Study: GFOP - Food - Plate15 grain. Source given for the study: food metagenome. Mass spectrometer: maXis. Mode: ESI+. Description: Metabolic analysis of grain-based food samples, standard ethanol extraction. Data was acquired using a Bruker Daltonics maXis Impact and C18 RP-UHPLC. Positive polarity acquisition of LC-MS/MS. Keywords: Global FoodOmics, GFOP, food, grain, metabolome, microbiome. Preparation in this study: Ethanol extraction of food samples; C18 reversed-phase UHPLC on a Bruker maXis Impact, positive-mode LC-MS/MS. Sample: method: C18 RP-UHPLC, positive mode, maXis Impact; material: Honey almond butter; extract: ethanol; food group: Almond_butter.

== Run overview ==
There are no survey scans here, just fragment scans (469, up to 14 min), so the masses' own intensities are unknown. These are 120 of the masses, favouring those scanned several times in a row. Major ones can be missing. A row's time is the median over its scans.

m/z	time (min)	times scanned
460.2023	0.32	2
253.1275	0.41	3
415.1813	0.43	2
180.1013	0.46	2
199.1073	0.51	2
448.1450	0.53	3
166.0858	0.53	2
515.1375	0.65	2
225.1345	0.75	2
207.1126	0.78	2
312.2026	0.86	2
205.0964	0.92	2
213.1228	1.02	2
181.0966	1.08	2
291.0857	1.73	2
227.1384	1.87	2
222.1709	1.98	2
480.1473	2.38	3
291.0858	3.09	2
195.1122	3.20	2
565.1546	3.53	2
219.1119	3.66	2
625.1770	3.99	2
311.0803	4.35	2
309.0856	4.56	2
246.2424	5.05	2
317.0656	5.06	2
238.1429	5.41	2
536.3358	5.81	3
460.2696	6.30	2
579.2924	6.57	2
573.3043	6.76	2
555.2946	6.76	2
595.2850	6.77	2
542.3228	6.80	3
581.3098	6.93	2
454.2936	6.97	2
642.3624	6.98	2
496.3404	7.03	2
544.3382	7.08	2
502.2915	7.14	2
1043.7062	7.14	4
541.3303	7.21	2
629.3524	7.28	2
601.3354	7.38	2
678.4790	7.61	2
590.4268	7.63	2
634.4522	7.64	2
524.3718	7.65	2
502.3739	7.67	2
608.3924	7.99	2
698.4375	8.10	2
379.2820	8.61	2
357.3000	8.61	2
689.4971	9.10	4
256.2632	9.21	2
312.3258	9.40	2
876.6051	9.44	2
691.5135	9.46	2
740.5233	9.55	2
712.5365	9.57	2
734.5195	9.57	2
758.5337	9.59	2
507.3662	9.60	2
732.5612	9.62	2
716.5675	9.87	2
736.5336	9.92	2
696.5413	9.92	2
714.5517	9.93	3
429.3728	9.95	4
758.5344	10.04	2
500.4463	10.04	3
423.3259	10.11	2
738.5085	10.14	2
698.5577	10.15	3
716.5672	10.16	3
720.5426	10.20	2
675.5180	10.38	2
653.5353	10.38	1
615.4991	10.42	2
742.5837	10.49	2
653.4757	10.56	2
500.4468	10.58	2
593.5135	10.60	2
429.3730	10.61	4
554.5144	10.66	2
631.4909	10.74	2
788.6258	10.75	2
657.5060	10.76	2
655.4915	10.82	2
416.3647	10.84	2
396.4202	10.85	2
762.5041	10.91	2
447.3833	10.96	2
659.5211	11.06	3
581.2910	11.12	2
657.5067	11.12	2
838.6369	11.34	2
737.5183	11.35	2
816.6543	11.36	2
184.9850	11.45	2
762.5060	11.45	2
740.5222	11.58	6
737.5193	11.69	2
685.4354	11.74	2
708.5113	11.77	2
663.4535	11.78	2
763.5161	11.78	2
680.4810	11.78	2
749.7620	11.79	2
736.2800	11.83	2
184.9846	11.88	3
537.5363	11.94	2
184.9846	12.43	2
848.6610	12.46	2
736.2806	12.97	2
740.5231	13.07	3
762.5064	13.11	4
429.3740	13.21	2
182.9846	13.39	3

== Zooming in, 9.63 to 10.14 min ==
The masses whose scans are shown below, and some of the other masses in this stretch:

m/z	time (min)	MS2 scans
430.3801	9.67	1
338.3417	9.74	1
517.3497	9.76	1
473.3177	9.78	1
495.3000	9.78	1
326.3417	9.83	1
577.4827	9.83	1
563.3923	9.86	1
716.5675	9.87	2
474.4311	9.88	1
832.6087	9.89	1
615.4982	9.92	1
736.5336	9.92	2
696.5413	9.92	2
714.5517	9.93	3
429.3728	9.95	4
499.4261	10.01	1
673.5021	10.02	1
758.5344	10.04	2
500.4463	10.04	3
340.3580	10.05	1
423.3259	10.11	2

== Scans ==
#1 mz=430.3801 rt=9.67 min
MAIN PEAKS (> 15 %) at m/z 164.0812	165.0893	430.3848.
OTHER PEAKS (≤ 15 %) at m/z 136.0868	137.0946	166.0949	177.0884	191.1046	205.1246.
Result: Tentative formulas, best first: C27H48N3O+, score 0.34.

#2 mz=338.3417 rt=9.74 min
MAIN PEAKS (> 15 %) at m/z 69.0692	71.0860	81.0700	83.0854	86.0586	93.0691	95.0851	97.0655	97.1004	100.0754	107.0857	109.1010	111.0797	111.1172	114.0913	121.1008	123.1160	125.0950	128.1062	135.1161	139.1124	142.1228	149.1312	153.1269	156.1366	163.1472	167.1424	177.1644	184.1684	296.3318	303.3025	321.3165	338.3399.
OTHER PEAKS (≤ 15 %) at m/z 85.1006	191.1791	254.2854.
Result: Likely formula C22H43NO ([M+H]+, ion C22H44NO+). Class: Fatty Acyls.
Assigned peaks:
- 69.0692 C5H9+
- 71.0860 C5H11+
- 81.0700 C6H9+
- 83.0854 C6H11+
- 85.1006 C6H13+
- 86.0586 C4H8NO+
- 93.0691 C7H9+
- 95.0851 C7H11+
- 97.0655 C6H9O+
- 97.1004 C7H13+
- 100.0754 C5H10NO+
- 107.0857 C8H11+
- 109.1010 C8H13+
- 111.0797 C7H11O+
- 111.1172 C8H15+
- 114.0913 C6H12NO+
- 121.1008 C9H13+
- 123.1160 C9H15+
- 125.0950 C8H13O+
- 128.1062 C7H14NO+
- 135.1161 C10H15+
- 139.1124 C9H15O+
- 142.1228 C8H16NO+
- 149.1312 C11H17+
- 153.1269 C10H17O+
- 156.1366 C9H18NO+
- 163.1472 C12H19+
- 167.1424 C11H19O+
- 177.1644 C13H21+
- 184.1684 C11H22NO+
- 254.2854 C17H36N+
- 296.3318 C20H42N+
- 303.3025 C22H39+
- 321.3165 C22H41O+
- 338.3399 C22H44NO+ precursor

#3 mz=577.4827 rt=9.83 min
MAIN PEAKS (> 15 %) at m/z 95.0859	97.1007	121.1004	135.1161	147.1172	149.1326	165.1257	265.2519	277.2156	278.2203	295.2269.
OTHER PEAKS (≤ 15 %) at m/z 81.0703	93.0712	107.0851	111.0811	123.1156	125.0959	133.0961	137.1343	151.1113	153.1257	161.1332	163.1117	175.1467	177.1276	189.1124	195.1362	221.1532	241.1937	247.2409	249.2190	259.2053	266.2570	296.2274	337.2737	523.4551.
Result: Best ion formula, uncertain: C36H65O5+.
Assigned peaks:
- 81.0703 C6H9+
- 95.0859 C7H11+
- 97.1007 C7H13+
- 107.0851 C8H11+
- 111.0811 C7H11O+
- 121.1004 C9H13+
- 123.1156 C9H15+
- 125.0959 C8H13O+
- 135.1161 C10H15+
- 147.1172 C11H15+
- 149.1326 C11H17+
- 151.1113 C10H15O+
- 153.1257 C10H17O+
- 161.1332 C12H17+
- 163.1117 C11H15O+
- 165.1257 C11H17O+
- 175.1467 C13H19+
- 177.1276 C12H17O+
- 189.1124 C9H17O4+
- 195.1362 C12H19O2+
- 221.1532 C14H21O2+
- 241.1937 C18H25+
- 247.2409 C18H31+
- 249.2190 C17H29O+
- 259.2053 C18H27O+
- 265.2519 C18H33O+
- 277.2156 C18H29O2+
- 295.2269 C18H31O3+
- 337.2737 C21H37O3+

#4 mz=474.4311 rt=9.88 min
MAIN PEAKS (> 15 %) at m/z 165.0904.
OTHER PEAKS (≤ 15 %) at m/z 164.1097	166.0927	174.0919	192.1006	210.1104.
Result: Tentative formulas, best first: C31H56NO2+, score 0.71. The first would be C31H55NO2 as [M+H]+. Under C31H56NO2+: assigned ions: 192.1006 C11H14NO2+, 174.0919 C11H12NO+, 165.0904 C10H13O2+.

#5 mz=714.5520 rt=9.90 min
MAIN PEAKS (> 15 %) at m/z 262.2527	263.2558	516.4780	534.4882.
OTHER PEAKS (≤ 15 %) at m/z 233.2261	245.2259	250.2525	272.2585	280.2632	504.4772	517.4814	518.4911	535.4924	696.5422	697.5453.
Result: A weak lead: HexCer 34:2;O3, C40H75NO9, [M+H]+.
Assigned peaks:
- 233.2261 C17H29+
- 250.2525 C17H32N+
- 262.2527 C18H32N+
- 272.2585 C16H34NO2+
- 280.2632 C18H34NO+
- 504.4772 C33H62NO2+
- 516.4780 C34H62NO2+
- 518.4911 C34H64NO2+
- 534.4882 C34H64NO3+
- 696.5422 C40H74NO8+

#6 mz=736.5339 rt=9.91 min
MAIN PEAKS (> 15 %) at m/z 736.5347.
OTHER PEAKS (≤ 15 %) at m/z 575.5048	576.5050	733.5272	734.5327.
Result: Comes out with scan 5, and together they fit one molecule, C40H75NO9, as [M+H]+ there and [M+Na]+ here. A weak lead: HexCer 34:2;O3, C40H75NO9, [M+Na]+. This ion alone may not settle the call.
Assigned peaks:
- 575.5048 C37H67O4+

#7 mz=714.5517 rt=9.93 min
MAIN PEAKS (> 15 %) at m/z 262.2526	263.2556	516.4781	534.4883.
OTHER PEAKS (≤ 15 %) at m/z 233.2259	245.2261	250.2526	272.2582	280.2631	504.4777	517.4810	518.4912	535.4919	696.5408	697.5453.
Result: A weak lead: HexCer 34:2;O3, C40H75NO9, [M+H]+.
Assigned peaks:
- 233.2259 C17H29+
- 250.2526 C17H32N+
- 262.2526 C18H32N+
- 272.2582 C16H34NO2+
- 280.2631 C18H34NO+
- 504.4777 C33H62NO2+
- 516.4781 C34H62NO2+
- 518.4912 C34H64NO2+
- 534.4883 C34H64NO3+
- 696.5408 C40H74NO8+

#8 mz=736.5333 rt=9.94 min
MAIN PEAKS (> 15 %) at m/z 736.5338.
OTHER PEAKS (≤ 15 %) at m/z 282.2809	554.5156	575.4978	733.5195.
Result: Comes out with scan 5, and the two masses fit one molecule, C40H75NO9, as [M+H]+ there and [M+Na]+ here. The ion is then C40H75NNaO9+.
Assigned peaks:
- 554.5156 C34H68NO4+
- 736.5338 C40H75NNaO9+ precursor

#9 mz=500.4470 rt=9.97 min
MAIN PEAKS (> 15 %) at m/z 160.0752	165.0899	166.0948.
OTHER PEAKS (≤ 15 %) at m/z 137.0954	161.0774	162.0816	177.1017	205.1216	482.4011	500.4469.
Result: Likely formula C33H57NO2 ([M+H]+, ion C33H58NO2+). A better scan would help confirm this.
Chance of each structure for C33H57NO2 [M+H]+:
- 0.32 Cc1c(C)c2c(c(CN3CCCC3)c1O)CCC(C)(CCCC(C)CCCC(C)CCCC(C)C)O2
- 0.68 other
Assigned peaks:
- 160.0752 C10H10NO+
- 165.0899 C10H13O2+
- 205.1216 C13H17O2+
- 500.4469 C33H58NO2+ precursor

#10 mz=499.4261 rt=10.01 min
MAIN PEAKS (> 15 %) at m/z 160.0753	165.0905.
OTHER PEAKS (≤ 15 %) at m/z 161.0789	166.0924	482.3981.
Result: Likely N-behenoyl-5-hydroxytryptamide, CCCCCCCCCCCCCCCCCCCCCC(=O)NCCc1c[nH]c2ccc(O)cc12 or a close isomer (C32H54N2O2, [M+H]+). Class: Indoles and derivatives.
Assigned peaks:
- 160.0753 C10H10NO+
- 165.0905 C10H13O2+

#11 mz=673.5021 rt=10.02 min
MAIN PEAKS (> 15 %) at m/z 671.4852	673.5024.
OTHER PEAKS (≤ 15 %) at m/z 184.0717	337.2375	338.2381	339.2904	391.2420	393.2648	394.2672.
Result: Best ion formula, uncertain: C39H70NaO7+.

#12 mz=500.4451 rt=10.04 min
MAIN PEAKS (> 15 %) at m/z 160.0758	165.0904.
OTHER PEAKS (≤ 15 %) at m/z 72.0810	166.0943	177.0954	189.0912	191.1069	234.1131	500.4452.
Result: Best ion formula, uncertain: C33H58NO2+.
Assigned peaks:
- 72.0810 C4H10N+
- 160.0758 C10H10NO+
- 165.0904 C10H13O2+
- 189.0912 C12H13O2+
- 191.1069 C12H15O2+
- 500.4452 C33H58NO2+ precursor

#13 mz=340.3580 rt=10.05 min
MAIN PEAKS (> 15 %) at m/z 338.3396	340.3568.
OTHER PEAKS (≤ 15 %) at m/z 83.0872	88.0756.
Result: Best ion formula, uncertain: C22H46NO+.

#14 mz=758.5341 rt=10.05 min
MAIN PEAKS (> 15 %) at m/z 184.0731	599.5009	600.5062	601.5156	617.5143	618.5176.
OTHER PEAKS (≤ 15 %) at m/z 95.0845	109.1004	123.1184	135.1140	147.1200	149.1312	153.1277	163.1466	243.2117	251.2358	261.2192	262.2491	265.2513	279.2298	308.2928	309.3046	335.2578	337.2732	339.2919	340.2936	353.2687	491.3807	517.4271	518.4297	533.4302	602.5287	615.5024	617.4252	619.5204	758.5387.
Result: The ion is C41H77NO9P+. Class: Glycerophospholipids.
Assigned peaks:
- 95.0845 C7H11+
- 163.1466 C12H19+
- 184.0731 C5H15NO4P+
- 251.2358 C17H31O+
- 261.2192 C18H29O+
- 265.2513 C18H33O+
- 279.2298 C18H31O2+
- 308.2928 C20H38NO+
- 335.2578 C21H35O3+
- 353.2687 C21H37O4+
- 517.4271 C33H57O4+
- 599.5009 C39H67O4+
- 600.5062 C35H71NO4P+
- 601.5156 C39H69O4+
- 617.5143 C39H69O5+
- 758.5387 C41H77NO9P+ precursor

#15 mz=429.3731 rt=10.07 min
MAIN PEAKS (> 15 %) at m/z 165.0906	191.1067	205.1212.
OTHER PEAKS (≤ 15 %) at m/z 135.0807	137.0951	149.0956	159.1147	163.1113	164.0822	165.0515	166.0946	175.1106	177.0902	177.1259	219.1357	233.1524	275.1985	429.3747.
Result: Likely formula C29H48O2 ([M+H]+, ion C29H49O2+). Class: Prenol lipids.
Assigned peaks:
- 135.0807 C9H11O+
- 137.0951 C9H13O+
- 149.0956 C10H13O+
- 163.1113 C11H15O+
- 165.0906 C10H13O2+
- 175.1106 C12H15O+
- 177.0902 C11H13O2+
- 191.1067 C12H15O2+
- 205.1212 C13H17O2+
- 219.1357 C14H19O2+
- 429.3747 C29H49O2+ precursor

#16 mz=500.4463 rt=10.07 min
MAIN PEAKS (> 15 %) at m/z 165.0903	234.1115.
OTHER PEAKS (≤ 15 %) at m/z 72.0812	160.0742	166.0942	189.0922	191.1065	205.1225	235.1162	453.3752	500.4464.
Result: Best ion formula, uncertain: C33H58NO2+.
Assigned peaks:
- 160.0742 C10H10NO+
- 165.0903 C10H13O2+
- 191.1065 C12H15O2+
- 205.1225 C13H17O2+
- 500.4464 C33H58NO2+ precursor

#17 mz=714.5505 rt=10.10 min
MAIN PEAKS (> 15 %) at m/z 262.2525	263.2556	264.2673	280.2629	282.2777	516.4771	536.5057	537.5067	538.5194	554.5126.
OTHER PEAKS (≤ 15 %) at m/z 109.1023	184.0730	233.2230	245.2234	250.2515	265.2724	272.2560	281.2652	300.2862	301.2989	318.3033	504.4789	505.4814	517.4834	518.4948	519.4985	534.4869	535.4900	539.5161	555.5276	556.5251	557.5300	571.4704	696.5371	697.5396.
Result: A weak lead: HexCer 34:2;O3, C40H75NO9, [M+H]+.
Assigned peaks:
- 245.2234 C18H29+
- 250.2515 C17H32N+
- 262.2525 C18H32N+
- 264.2673 C18H34N+
- 272.2560 C16H34NO2+
- 280.2629 C18H34NO+
- 282.2777 C18H36NO+
- 300.2862 C18H38NO2+
- 504.4789 C33H62NO2+
- 516.4771 C34H62NO2+
- 518.4948 C34H64NO2+
- 534.4869 C34H64NO3+
- 535.4900 C38H63O+
- 536.5057 C34H66NO3+
- 538.5194 C34H68NO3+
- 539.5161 C38H67O+
- 554.5126 C34H68NO4+
- 556.5251 C34H70NO4+
- 571.4704 C37H63O4+
- 696.5371 C40H74NO8+

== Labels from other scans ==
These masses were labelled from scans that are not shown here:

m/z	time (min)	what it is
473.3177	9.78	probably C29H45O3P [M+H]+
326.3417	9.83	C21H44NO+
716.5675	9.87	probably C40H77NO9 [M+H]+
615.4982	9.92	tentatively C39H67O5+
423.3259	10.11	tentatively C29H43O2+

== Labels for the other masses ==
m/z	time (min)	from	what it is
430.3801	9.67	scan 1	no label
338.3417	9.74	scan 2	probably C22H43NO [M+H]+
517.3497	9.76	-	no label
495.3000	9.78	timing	probably [M+Na]+ of the molecule that gives 473.3177 (C29H45O3P)
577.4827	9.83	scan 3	tentatively C36H65O5+
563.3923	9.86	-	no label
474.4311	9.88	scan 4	no label
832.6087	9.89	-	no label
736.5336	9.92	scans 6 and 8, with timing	probably [M+Na]+ of the molecule that gives 714.5517 (tentatively HexCer 34:2;O3)
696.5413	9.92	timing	probably [M+H-H2O]+ of the molecule that gives 714.5517 (tentatively HexCer 34:2;O3)
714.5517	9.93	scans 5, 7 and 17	tentatively HexCer 34:2;O3, C40H75NO9 [M+H]+
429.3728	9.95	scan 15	probably C29H48O2 [M+H]+
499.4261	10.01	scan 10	likely N-behenoyl-5-hydroxytryptamide or an isomer, C32H54N2O2 [M+H]+
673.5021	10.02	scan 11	tentatively C39H70NaO7+
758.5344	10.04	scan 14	C41H77NO9P+
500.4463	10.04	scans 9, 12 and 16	probably C33H57NO2 [M+H]+
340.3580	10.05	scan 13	tentatively C22H46NO+

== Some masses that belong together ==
- At 9.78 min, 2 masses probably come from one molecule, C29H45O3P: 473.3177 [M+H]+ and 495.3000 [M+Na]+.
- At 9.93 min, 3 masses probably come from one molecule, tentatively HexCer 34:2;O3 (C40H75NO9): 714.5517 [M+H]+, 736.5336 [M+Na]+ and 696.5413 [M+H-H2O]+.